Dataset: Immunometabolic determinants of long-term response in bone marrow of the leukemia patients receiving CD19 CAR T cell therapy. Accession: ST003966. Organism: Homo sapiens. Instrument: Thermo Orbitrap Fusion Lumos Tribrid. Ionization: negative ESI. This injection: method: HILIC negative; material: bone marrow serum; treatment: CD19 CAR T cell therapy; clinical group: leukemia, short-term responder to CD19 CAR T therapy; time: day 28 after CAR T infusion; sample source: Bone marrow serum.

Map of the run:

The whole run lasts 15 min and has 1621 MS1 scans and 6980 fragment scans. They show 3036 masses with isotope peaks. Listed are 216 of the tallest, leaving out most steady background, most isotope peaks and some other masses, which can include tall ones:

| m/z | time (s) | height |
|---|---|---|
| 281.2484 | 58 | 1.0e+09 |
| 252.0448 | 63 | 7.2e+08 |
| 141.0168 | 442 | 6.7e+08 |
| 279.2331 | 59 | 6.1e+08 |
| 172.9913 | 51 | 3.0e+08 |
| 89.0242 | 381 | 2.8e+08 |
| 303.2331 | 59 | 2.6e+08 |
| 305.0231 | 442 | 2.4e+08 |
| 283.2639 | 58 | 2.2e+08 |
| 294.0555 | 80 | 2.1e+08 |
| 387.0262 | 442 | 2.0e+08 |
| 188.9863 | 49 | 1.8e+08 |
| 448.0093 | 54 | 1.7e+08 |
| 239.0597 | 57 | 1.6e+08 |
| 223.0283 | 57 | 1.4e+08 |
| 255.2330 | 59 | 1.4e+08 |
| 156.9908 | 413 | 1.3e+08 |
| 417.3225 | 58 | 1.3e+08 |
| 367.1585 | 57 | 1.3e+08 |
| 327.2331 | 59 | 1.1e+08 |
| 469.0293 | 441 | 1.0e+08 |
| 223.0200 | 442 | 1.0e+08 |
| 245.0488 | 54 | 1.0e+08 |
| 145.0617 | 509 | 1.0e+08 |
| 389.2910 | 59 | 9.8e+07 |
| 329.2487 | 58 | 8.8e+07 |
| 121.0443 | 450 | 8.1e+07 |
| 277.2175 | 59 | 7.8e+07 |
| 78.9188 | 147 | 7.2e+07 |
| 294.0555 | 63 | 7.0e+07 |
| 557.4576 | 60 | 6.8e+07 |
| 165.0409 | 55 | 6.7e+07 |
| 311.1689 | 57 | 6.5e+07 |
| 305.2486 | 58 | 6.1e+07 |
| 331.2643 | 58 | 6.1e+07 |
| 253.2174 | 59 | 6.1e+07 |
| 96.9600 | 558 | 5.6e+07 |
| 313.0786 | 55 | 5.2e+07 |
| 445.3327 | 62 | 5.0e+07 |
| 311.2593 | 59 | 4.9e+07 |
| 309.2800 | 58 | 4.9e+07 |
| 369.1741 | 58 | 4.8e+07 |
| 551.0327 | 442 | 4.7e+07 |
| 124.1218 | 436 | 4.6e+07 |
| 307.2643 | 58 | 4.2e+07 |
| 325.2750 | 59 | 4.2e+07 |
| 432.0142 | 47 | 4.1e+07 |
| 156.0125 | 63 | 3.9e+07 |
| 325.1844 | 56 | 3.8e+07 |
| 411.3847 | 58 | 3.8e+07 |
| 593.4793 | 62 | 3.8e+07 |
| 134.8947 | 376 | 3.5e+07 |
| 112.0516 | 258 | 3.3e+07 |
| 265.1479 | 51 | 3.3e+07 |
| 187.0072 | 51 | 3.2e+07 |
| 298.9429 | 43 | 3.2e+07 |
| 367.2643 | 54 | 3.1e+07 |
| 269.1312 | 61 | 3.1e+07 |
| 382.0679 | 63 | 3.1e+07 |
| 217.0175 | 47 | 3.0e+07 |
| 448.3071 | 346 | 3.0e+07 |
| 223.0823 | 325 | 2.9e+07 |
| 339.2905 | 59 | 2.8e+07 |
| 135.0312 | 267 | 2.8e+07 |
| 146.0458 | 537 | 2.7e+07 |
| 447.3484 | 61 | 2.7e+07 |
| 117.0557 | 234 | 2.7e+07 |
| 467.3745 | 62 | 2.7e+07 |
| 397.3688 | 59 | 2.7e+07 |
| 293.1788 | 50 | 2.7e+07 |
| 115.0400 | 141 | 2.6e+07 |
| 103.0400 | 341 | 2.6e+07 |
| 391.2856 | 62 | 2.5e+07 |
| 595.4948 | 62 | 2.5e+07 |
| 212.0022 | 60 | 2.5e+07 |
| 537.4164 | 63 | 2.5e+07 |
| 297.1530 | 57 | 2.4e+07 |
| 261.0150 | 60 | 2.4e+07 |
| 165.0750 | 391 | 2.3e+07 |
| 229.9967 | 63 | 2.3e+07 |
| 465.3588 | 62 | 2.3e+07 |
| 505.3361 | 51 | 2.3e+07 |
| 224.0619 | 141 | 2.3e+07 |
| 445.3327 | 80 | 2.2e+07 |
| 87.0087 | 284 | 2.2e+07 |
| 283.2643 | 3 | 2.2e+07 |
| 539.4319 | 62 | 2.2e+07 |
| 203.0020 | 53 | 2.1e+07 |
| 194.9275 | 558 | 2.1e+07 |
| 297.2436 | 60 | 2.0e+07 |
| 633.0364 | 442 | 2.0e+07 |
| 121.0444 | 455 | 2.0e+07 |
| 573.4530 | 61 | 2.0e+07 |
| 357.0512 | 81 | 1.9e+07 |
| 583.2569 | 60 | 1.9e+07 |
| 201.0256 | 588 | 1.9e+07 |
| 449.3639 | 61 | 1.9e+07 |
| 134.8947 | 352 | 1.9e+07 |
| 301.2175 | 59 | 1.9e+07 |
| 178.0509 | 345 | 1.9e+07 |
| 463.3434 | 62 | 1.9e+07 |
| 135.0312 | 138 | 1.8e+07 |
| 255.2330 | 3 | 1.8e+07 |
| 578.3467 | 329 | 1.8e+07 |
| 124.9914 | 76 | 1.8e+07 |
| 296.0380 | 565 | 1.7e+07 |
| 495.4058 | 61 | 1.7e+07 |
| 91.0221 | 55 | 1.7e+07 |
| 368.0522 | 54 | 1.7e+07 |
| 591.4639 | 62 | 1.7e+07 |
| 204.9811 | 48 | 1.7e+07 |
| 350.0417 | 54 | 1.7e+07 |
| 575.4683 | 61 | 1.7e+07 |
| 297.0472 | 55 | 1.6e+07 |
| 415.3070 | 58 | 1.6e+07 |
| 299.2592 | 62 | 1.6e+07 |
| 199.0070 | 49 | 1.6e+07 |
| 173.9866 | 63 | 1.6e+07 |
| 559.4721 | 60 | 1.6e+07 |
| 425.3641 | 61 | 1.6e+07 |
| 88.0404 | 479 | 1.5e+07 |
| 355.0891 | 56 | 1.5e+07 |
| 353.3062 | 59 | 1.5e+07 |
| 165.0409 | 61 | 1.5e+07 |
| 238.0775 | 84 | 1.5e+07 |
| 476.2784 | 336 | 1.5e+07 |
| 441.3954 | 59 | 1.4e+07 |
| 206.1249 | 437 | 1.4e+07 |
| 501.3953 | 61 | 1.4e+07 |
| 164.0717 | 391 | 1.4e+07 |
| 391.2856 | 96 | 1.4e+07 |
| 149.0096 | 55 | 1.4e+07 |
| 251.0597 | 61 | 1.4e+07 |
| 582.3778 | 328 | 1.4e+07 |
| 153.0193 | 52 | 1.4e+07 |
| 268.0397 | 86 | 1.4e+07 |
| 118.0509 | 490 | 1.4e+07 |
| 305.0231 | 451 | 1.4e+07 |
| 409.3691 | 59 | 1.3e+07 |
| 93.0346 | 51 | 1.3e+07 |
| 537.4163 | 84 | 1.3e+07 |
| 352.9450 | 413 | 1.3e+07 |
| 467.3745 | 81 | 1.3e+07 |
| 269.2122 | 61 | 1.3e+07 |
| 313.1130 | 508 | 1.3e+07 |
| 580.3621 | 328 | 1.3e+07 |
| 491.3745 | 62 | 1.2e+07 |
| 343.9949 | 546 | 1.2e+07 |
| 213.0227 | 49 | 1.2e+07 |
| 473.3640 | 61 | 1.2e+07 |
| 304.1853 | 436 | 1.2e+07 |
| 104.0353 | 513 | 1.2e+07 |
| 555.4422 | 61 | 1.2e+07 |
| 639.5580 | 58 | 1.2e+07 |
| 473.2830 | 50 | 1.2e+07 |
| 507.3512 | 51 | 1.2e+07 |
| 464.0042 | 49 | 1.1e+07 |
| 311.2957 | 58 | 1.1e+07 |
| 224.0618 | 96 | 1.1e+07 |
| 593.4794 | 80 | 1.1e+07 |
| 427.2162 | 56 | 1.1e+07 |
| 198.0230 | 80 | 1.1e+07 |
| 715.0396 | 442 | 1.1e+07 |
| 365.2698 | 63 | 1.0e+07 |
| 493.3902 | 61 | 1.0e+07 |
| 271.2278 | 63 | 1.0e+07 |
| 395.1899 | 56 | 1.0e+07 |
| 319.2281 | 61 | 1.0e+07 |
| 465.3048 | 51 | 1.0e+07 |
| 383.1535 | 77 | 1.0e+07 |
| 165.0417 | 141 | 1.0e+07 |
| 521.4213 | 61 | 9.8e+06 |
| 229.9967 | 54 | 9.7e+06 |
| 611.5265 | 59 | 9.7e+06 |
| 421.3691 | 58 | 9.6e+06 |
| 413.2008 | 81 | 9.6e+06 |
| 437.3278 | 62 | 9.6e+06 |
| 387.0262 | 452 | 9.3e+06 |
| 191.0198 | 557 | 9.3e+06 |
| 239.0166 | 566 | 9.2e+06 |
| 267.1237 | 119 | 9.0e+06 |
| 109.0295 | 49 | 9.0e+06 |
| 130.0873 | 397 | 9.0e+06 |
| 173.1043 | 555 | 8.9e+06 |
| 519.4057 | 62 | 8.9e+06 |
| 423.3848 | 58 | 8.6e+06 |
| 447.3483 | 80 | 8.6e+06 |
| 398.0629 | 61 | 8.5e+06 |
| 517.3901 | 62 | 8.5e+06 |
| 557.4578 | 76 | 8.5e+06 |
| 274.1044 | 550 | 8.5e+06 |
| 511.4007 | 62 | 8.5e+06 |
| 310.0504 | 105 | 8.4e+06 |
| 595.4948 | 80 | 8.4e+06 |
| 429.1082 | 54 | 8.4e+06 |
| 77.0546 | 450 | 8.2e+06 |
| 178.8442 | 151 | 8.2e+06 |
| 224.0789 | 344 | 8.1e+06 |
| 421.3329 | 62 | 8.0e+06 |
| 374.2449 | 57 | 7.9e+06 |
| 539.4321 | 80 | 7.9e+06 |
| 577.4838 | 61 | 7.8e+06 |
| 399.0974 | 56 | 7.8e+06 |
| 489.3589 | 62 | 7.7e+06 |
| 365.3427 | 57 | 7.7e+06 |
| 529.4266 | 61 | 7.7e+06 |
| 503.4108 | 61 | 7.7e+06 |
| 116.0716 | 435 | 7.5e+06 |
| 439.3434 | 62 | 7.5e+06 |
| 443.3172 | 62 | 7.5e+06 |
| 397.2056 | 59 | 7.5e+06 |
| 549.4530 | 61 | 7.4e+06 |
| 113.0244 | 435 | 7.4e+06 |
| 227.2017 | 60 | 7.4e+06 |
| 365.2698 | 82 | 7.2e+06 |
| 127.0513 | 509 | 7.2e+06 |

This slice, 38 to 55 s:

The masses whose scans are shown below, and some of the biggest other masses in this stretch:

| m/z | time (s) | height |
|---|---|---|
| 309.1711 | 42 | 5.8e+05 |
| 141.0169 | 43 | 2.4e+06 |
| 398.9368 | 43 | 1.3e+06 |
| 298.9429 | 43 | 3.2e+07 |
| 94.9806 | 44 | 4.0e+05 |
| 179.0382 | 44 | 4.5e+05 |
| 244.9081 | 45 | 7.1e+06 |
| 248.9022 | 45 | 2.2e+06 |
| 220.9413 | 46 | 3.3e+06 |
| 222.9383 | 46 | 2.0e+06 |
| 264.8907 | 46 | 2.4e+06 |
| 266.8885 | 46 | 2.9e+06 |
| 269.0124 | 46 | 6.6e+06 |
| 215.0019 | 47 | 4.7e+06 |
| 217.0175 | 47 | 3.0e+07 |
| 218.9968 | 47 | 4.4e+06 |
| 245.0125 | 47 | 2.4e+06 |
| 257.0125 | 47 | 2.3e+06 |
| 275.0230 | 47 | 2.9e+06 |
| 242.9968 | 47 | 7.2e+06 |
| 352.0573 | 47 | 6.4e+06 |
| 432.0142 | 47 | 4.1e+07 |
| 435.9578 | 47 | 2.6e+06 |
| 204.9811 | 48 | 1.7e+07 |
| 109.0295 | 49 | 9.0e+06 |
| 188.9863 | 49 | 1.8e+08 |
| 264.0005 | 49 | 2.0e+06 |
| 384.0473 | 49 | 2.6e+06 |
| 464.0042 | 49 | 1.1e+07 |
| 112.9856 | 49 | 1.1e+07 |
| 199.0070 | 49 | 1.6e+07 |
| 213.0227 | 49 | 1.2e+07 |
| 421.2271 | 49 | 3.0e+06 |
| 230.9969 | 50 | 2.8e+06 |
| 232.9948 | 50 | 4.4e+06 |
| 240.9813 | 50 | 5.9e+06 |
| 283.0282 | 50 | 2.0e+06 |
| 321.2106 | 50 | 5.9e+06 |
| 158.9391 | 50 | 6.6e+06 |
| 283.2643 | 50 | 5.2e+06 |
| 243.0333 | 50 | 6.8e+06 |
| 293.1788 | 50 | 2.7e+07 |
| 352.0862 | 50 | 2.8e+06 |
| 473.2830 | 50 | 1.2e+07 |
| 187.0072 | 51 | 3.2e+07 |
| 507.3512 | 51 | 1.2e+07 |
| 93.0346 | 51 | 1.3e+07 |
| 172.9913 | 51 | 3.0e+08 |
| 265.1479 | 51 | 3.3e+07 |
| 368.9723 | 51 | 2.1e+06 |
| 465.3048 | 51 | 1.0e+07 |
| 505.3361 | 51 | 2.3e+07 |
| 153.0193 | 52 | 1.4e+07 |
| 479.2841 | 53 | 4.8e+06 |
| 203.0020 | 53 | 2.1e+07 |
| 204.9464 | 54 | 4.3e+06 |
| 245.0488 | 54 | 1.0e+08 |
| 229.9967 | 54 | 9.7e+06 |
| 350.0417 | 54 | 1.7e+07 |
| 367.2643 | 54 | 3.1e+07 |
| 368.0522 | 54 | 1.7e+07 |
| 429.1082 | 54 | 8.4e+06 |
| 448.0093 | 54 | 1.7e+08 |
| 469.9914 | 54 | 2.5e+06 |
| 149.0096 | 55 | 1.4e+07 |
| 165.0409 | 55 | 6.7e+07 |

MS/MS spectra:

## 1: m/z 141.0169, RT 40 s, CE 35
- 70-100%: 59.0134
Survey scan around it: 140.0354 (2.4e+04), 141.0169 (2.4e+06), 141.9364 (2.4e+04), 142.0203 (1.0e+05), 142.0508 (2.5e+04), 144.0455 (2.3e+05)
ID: Ion formula C4H6NaO4-; adduct and structure open. This ion alone may not settle the call. Estimated probability 0.92.
Peak assignments: 59.0134 C2H3O2- (C2H3NaO2 lost)

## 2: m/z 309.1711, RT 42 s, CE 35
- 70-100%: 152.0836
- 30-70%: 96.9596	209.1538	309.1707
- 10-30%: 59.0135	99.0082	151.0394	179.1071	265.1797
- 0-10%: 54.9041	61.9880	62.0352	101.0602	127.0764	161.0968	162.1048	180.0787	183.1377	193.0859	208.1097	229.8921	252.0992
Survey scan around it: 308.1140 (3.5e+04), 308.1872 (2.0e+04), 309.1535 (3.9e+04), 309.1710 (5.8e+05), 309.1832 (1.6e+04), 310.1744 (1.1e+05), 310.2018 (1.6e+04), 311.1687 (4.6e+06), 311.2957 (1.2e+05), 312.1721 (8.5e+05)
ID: Ion C17H25O5-, likely [M-H]- of C17H26O5; structure open. Estimated probability 0.74.
Peak assignments: 59.0135 C2H3O2-; 99.0082 C4H3O3-; 127.0764 C7H11O2-; 151.0394 C8H7O3-; 152.0836 C9H12O2-•; 179.1071 C11H15O2-; 183.1377 C11H19O2-; 193.0859 C11H13O3-; 209.1538 C13H21O2-; 265.1797 C16H25O3- (CO2 lost); 309.1707 precursor

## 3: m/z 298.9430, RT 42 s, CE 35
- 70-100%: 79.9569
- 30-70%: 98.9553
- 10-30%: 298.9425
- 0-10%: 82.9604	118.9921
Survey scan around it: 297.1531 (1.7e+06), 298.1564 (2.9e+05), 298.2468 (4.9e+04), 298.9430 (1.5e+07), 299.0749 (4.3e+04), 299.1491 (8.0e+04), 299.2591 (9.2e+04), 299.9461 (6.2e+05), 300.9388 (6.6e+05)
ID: Likely inorganic or metal-containing ion. Estimated probability 0.80.

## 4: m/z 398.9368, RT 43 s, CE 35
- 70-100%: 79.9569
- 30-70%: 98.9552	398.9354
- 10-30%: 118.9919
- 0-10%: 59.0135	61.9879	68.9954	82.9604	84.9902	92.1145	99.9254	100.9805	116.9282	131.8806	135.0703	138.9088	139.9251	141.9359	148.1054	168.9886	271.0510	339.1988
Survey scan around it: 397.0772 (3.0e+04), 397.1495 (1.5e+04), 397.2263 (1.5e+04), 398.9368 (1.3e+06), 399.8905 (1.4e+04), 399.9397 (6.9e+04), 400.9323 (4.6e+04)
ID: Tentative composition C10H8ClN2O9S2-. Estimated probability 0.67.
Peak assignments: 118.9919 C2H3N2O2S-; 398.9354 precursor

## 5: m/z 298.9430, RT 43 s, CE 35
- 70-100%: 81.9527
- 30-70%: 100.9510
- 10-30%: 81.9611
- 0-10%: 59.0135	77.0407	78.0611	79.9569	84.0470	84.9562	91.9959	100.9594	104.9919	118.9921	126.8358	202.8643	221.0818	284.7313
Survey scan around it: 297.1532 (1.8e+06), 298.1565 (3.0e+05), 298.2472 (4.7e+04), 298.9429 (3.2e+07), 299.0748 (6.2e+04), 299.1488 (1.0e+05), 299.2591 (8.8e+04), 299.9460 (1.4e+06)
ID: Likely inorganic or metal-containing ion. Estimated probability 0.80.

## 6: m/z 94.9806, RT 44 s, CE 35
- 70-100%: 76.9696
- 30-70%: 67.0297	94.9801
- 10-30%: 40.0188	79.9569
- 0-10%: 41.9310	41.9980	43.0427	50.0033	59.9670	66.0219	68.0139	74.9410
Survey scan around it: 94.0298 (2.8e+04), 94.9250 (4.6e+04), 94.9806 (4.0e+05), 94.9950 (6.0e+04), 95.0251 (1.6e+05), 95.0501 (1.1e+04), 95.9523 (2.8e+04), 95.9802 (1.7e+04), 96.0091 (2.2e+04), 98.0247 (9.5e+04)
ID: Likely inorganic or metal-containing ion. Estimated probability 0.80.

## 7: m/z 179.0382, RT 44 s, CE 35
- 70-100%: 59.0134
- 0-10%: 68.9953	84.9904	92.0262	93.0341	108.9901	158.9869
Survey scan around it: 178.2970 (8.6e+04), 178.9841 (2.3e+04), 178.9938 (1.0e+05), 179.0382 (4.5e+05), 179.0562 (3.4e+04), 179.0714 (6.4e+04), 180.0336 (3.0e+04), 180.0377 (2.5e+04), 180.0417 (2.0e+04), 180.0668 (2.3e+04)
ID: Ion C6H11O4S-, likely [M-H]- of C6H12O4S; structure open. A better scan would help confirm this. Estimated probability 0.82.
Peak assignments: 59.0134 C2H3O2-

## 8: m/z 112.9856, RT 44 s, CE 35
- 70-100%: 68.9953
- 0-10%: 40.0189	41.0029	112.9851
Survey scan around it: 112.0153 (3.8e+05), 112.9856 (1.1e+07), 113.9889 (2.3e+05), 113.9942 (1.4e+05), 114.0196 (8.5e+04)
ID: [M-H]- of C2HF3O2; a weak lead is Trifluoroacetic acid, O=C(O)C(F)(F)F or something close to it. Estimated probability 0.52. Likely class: Carboxylic acids and derivatives.
Peak assignments: 68.9953 CF3- (CO2 lost); 112.9851 precursor
Chance of each structure for C2HF3O2 [M-H]-: Trifluoroacetic acid, O=C(O)C(F)(F)F: 0.49; none of these: 0.51

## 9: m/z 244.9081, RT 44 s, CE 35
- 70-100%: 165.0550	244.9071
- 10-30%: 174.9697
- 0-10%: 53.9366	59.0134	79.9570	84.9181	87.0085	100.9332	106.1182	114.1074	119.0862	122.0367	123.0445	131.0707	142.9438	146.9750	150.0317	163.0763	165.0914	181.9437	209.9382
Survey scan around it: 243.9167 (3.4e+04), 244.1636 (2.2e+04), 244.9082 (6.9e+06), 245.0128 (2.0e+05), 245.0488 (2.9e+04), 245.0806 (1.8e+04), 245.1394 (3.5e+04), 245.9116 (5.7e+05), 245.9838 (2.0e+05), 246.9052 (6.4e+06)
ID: Ion C8Cl3N2O-, likely [M-H]- of C8HCl3N2O; structure open.

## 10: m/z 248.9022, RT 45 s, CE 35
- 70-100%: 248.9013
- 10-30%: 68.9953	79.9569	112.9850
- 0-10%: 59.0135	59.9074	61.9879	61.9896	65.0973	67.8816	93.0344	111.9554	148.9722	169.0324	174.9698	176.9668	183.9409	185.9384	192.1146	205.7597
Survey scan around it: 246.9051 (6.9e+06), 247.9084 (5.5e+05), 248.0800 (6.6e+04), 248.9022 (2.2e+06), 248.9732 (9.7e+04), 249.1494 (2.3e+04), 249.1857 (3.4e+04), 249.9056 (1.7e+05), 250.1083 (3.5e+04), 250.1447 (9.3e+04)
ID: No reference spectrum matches. No confident formula.

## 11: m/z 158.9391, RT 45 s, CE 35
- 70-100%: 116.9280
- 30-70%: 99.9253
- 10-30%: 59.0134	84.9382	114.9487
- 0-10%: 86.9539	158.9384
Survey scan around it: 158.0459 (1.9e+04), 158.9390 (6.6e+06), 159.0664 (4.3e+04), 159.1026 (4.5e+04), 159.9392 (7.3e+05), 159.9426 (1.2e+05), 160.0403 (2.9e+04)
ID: Likely inorganic or metal-containing ion. Estimated probability 0.80.

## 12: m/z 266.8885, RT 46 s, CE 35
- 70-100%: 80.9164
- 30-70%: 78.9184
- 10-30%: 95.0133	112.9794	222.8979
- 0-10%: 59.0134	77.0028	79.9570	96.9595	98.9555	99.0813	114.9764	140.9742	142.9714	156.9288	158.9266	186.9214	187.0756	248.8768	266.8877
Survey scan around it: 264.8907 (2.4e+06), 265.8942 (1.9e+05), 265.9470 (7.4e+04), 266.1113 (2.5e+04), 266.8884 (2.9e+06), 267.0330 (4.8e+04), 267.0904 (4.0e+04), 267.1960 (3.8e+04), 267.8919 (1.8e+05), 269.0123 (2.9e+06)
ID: Likely inorganic or metal-containing ion. Estimated probability 0.80.

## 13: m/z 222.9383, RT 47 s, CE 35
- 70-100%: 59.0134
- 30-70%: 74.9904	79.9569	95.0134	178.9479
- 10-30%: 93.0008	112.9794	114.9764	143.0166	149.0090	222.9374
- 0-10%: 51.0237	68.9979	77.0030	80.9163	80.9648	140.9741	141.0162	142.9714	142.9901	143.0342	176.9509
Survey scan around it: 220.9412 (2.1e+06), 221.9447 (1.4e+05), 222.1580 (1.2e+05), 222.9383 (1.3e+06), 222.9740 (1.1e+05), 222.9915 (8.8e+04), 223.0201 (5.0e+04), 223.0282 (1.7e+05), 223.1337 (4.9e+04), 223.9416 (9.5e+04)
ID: Ion formula C7H3Cl2O4-; adduct and structure open. The selected precursor is its M+2 isotope peak.

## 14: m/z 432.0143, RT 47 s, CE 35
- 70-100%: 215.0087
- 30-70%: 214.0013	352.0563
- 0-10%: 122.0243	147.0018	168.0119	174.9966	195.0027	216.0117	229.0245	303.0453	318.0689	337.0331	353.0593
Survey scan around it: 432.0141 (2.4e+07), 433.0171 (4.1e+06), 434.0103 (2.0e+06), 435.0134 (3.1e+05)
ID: Ion C15H12F2N3O6S2-, likely [M-H]- of C15H13F2N3O6S2; structure open. Estimated probability 0.90. Likely class: Benzimidazoles.
Peak assignments: 352.0563 C15H12F2N3O3S- (SO3 lost)
Chance of each structure for C15H13F2N3O6S2 [M-H]-: COc1c(OS(=O)(=O)O)ccnc1CSc1nc2ccc(OC(F)F)cc2[nH]1 (in silico): 0.16; none of these: 0.84

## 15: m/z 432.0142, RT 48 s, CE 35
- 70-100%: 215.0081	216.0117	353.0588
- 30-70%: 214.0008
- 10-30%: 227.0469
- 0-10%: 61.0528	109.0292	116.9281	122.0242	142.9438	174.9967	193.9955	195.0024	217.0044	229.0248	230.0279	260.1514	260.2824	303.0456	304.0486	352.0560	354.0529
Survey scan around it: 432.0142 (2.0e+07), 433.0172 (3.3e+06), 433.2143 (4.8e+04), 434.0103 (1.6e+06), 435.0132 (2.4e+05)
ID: Ion C15H12F2N3O6S2-, likely [M-H]- of C15H13F2N3O6S2; structure open. A better scan would help confirm this. Estimated probability 0.84.
Peak assignments: 352.0560 C15H12F2N3O3S- (SO3 lost); 354.0529 C14H10F2N3O6- (CH2S2 lost)
Chance of each structure for C15H13F2N3O6S2 [M-H]-: COc1c(OS(=O)(=O)O)ccnc1CSc1nc2ccc(OC(F)F)cc2[nH]1 (in silico): 0.13; none of these: 0.87

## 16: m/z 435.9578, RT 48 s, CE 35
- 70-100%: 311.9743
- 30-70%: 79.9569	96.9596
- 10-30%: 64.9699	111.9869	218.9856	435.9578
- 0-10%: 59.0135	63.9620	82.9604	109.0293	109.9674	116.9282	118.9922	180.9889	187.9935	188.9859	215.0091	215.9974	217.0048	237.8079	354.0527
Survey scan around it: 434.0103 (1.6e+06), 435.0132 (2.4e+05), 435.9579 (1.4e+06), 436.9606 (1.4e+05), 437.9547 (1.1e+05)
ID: Likely inorganic or metal-containing ion. Estimated probability 0.80.

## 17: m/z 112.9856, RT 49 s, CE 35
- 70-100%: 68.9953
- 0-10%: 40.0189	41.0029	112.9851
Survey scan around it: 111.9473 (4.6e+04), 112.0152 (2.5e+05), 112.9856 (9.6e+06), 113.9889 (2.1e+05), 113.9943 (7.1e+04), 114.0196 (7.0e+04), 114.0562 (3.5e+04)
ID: [M-H]- of C2HF3O2; a weak lead is Trifluoroacetic acid, O=C(O)C(F)(F)F or something close to it. Estimated probability 0.52. Likely class: Carboxylic acids and derivatives.
Peak assignments: 68.9953 CF3- (CO2 lost); 112.9851 precursor
Chance of each structure for C2HF3O2 [M-H]-: Trifluoroacetic acid, O=C(O)C(F)(F)F: 0.49; none of these: 0.51

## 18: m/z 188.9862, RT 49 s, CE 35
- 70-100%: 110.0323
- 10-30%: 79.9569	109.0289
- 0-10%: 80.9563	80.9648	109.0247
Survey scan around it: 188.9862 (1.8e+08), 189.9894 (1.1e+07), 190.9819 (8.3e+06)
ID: Ion C6H5O5S-, likely [M-H]- of C6H6O5S; structure open. Much of the strong signal is not assigned to this ion.

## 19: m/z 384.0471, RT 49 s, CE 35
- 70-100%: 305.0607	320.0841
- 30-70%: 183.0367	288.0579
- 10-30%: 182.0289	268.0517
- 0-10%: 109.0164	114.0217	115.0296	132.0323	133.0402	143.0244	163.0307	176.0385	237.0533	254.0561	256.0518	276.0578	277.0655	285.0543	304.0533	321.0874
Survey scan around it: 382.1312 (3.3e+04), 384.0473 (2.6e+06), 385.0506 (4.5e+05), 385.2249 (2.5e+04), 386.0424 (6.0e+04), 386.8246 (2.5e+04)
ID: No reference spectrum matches. Formula candidates: C15H12F2N3O5S-, score 0.33.

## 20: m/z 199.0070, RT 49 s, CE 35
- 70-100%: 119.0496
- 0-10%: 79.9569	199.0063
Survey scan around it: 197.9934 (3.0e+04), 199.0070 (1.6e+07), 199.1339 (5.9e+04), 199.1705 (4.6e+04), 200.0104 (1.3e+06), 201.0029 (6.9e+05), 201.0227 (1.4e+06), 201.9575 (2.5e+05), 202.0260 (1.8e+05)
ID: Ion C8H7O4S-, likely [M-H]- of C8H8O4S; structure open. Estimated probability 1.00. Likely class: Organic sulfuric acids and derivatives.
Peak assignments: 119.0496 C8H7O- (SO3 lost); 199.0063 precursor
Chance of each structure for C8H8O4S [M-H]-: 4-vinylphenol sulfate, C=Cc1ccc(OS(=O)(=O)O)cc1: 0.18; (3-ethenylphenyl)oxidanesulfonic acid, C=Cc1cccc(OS(=O)(=O)O)c1: 0.05; none of these: 0.77

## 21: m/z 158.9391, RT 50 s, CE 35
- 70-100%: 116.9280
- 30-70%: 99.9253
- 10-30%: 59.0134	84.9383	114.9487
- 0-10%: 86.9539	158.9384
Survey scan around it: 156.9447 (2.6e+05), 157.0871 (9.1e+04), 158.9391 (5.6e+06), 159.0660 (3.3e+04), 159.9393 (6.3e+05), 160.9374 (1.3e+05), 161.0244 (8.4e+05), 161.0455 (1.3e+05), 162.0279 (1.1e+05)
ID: Likely inorganic or metal-containing ion. Estimated probability 0.80.

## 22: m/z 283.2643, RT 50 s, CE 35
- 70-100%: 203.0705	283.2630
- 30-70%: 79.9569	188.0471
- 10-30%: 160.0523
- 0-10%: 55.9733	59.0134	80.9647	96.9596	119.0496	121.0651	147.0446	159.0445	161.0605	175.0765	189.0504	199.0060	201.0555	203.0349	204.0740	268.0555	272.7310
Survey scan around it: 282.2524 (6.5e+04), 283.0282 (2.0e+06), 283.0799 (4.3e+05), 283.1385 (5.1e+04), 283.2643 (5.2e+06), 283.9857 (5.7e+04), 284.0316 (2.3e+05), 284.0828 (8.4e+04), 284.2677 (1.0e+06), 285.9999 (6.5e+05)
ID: Tentative composition C18H35O2-. Much of the strong signal is not assigned to this ion.

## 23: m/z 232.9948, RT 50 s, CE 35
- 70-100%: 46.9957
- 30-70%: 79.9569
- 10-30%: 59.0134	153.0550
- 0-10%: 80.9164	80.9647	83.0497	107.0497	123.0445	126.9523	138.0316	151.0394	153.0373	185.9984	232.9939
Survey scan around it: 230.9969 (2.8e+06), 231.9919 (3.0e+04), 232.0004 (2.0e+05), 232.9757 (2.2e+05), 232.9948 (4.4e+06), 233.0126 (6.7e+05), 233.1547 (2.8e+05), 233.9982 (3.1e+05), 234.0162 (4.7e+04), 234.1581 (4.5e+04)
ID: Ion C8H9O4S2-, likely [M-H]- of C8H10O4S2; structure open. Estimated probability 0.98. Likely class: Organic sulfuric acids and derivatives.
Peak assignments: 46.9957 CH3S-; 59.0134 C2H3O2-; 80.9647 HO3S-; 151.0394 C8H7O3- (H2OS2 lost); 153.0373 C8H9OS- (SO3 lost); 153.0550 C8H9O3- (OS2 lost); 232.9939 precursor
Chance of each structure for C8H10O4S2 [M-H]-: CSCc1ccc(OS(=O)(=O)O)cc1 (in silico): 0.06; CSCc1ccccc1OS(=O)(=O)O (in silico): 0.06; none of these: 0.88

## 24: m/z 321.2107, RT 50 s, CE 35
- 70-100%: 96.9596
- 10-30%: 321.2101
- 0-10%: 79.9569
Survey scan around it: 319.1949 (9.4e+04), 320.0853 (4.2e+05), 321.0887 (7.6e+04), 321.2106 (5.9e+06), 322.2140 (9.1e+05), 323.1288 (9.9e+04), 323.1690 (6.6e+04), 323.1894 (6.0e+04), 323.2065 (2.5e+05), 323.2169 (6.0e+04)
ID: Ion C16H33O4S-, likely [M-H]- of C16H34O4S; structure open. Estimated probability 0.98. Likely class: Organic sulfuric acids and derivatives.
Peak assignments: 96.9596 HO4S-; 321.2101 precursor
Chance of each structure for C16H34O4S [M-H]-: Hexadecyl sulfate, CCCCCCCCCCCCCCCCOS(=O)(=O)O: 0.09; 2-hexyldecyl hydrogen sulfate, CCCCCCCCC(CCCCCC)COS(=O)(=O)O: 0.07; none of these: 0.84

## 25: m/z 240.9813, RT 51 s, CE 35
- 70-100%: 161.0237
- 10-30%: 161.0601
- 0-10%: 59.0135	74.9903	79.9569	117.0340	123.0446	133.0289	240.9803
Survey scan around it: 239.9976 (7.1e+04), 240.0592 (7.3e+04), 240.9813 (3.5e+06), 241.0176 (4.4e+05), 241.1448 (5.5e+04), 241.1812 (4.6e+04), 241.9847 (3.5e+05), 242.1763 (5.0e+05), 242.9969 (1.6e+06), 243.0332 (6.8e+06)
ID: Likely Umbelliferone sulfate, O=c1ccc2ccc(OS(=O)(=O)O)cc2o1 or a close isomer (C9H6O6S, [M-H]-). Estimated probability 0.83. Likely class: Coumarins and derivatives.
Peak assignments: 133.0289 C8H5O2-; 161.0237 C9H5O3- (SO3 lost); 240.9803 precursor
Chance of each structure for C9H6O6S [M-H]-: Umbelliferone sulfate, O=c1ccc2ccc(OS(=O)(=O)O)cc2o1: 0.31; none of these: 0.69

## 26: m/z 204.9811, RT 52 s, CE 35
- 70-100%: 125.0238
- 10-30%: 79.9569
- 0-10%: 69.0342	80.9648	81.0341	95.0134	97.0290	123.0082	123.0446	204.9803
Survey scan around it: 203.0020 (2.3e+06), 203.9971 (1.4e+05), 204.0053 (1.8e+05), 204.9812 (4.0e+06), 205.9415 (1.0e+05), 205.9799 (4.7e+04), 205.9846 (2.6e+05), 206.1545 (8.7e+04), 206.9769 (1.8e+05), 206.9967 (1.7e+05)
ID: Ion C6H5O6S-, likely [M-H]- of C6H6O6S; structure open. Estimated probability 0.98. Likely class: Organic sulfuric acids and derivatives.
Peak assignments: 81.0341 C5H5O-; 125.0238 C6H5O3- (SO3 lost); 204.9803 precursor
Chance of each structure for C6H6O6S [M-H]-: Pyrogallol-2-O-sulfate, O=S(=O)(O)Oc1c(O)cccc1O: 0.06; 4-hydroxycatechol sulfate, O=S(=O)(O)Oc1cc(O)ccc1O: 0.06; Pyrogallol-1-O-sulphate, O=S(=O)(O)Oc1cccc(O)c1O: 0.04; (3,4-dihydroxyphenyl) hydrogen sulfate, O=S(=O)(O)Oc1ccc(O)c(O)c1 (in silico): 0.04; none of these: 0.80

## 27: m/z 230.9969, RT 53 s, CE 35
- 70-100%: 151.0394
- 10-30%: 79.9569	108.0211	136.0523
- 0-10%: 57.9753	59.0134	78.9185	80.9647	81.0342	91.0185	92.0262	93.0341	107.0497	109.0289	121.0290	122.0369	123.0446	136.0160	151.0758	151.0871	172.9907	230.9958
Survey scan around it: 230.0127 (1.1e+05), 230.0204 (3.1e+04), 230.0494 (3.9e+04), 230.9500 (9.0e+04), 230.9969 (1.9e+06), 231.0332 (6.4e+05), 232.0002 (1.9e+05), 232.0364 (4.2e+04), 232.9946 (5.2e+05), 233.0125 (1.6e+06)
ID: Ion formula C8H7O6S-; adduct and structure open. Estimated probability 1.00. Likely class: Organic sulfuric acids and derivatives.
Peak assignments: 93.0341 C6H5O-; 107.0497 C7H7O-; 108.0211 C6H4O2-•; 109.0289 C6H5O2-; 123.0446 C7H7O2-; 151.0394 C8H7O3- (SO3 lost); 230.9958 precursor

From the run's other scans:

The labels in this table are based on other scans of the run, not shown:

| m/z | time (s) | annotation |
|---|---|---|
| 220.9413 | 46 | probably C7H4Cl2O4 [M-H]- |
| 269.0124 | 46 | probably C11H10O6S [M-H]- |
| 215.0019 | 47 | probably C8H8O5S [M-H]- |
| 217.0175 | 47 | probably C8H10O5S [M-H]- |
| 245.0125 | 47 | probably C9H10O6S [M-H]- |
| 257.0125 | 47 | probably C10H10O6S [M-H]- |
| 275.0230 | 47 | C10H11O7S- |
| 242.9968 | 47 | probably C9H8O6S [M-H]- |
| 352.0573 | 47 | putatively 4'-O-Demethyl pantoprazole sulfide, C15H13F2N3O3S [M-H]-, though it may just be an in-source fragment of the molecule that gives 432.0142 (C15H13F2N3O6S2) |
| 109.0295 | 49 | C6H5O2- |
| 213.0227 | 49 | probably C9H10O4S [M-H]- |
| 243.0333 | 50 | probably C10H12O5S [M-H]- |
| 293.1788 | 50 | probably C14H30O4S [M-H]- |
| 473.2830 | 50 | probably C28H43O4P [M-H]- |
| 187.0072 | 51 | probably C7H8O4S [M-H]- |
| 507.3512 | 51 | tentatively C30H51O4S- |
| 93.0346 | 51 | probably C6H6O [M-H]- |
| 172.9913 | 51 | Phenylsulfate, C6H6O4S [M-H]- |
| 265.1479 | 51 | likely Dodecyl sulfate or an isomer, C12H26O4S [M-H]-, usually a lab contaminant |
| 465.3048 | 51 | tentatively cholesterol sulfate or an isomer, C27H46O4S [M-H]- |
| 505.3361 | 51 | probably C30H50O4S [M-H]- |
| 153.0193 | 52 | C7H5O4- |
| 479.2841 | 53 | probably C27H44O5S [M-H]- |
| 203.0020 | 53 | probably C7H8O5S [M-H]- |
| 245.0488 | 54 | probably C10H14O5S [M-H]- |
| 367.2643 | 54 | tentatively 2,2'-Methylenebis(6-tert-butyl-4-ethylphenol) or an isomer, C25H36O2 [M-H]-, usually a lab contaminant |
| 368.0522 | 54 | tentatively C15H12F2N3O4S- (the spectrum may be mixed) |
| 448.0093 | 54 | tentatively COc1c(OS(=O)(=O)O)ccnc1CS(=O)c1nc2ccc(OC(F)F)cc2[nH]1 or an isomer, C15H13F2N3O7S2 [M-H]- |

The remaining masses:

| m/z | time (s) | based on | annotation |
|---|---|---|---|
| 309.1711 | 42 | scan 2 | probably C17H26O5 [M-H]- |
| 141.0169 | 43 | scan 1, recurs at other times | probably C4H6NaO4- (perhaps background, or a peak's tail) |
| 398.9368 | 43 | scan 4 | tentatively C10H8ClN2O9S2- |
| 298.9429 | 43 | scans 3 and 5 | probably an inorganic or metal-containing ion |
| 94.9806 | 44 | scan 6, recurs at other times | probably an inorganic or metal-containing ion (perhaps background, or a peak's tail) |
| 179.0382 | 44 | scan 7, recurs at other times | probably C6H12O4S [M-H]- (perhaps background, or a peak's tail) |
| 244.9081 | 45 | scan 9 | probably C8HCl3N2O [M-H]- |
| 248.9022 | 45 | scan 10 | no label |
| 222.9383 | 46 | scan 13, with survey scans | probably an isotope peak of 220.9413 |
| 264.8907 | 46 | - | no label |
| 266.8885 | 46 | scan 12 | probably an inorganic or metal-containing ion |
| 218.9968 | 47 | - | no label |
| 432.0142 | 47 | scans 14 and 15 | probably C15H13F2N3O6S2 [M-H]- |
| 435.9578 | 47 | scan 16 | probably an inorganic or metal-containing ion |
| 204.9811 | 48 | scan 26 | probably C6H6O6S [M-H]- |
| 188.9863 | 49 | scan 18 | probably C6H6O5S [M-H]- (the spectrum may be mixed) |
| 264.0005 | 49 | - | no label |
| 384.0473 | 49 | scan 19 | no label |
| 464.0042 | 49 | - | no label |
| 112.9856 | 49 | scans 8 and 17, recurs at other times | tentatively Trifluoroacetic acid or an isomer, C2HF3O2 [M-H]-, usually a lab contaminant (perhaps background, or a peak's tail) |
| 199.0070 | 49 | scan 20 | probably C8H8O4S [M-H]- |
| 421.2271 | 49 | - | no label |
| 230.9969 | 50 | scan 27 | C8H7O6S- |
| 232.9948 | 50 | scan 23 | probably C8H10O4S2 [M-H]- |
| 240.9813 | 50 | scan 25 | likely Umbelliferone sulfate or an isomer, C9H6O6S [M-H]- |
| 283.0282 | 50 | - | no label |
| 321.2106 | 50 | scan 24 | probably C16H34O4S [M-H]- |
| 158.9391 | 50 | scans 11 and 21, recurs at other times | probably an inorganic or metal-containing ion (perhaps background, or a peak's tail) |
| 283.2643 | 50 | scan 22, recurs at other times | tentatively C18H35O2- (the spectrum may be mixed) (perhaps background, or a peak's tail) |
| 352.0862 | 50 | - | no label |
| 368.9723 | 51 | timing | probably [2M+Na-2H]- of the molecule that gives 172.9913 (Phenylsulfate) |
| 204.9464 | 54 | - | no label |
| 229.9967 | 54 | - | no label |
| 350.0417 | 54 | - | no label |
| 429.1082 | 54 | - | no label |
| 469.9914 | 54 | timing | probably [M+Na-2H]- of the molecule that gives 448.0093 (C15H13F2N3O7S2) |
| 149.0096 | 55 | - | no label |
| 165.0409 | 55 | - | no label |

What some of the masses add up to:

- At 51 s, 2 masses probably come from one molecule, Phenylsulfate (C6H6O4S): 172.9913 [M-H]- and 368.9723 [2M+Na-2H]-.
- At 54 s, 2 masses probably come from one molecule, tentatively COc1c(OS(=O)(=O)O)ccnc1CS(=O)c1nc2ccc(OC(F)F)cc2[nH]1 or an isomer (C15H13F2N3O7S2): 448.0093 [M-H]- and 469.9914 [M+Na-2H]-.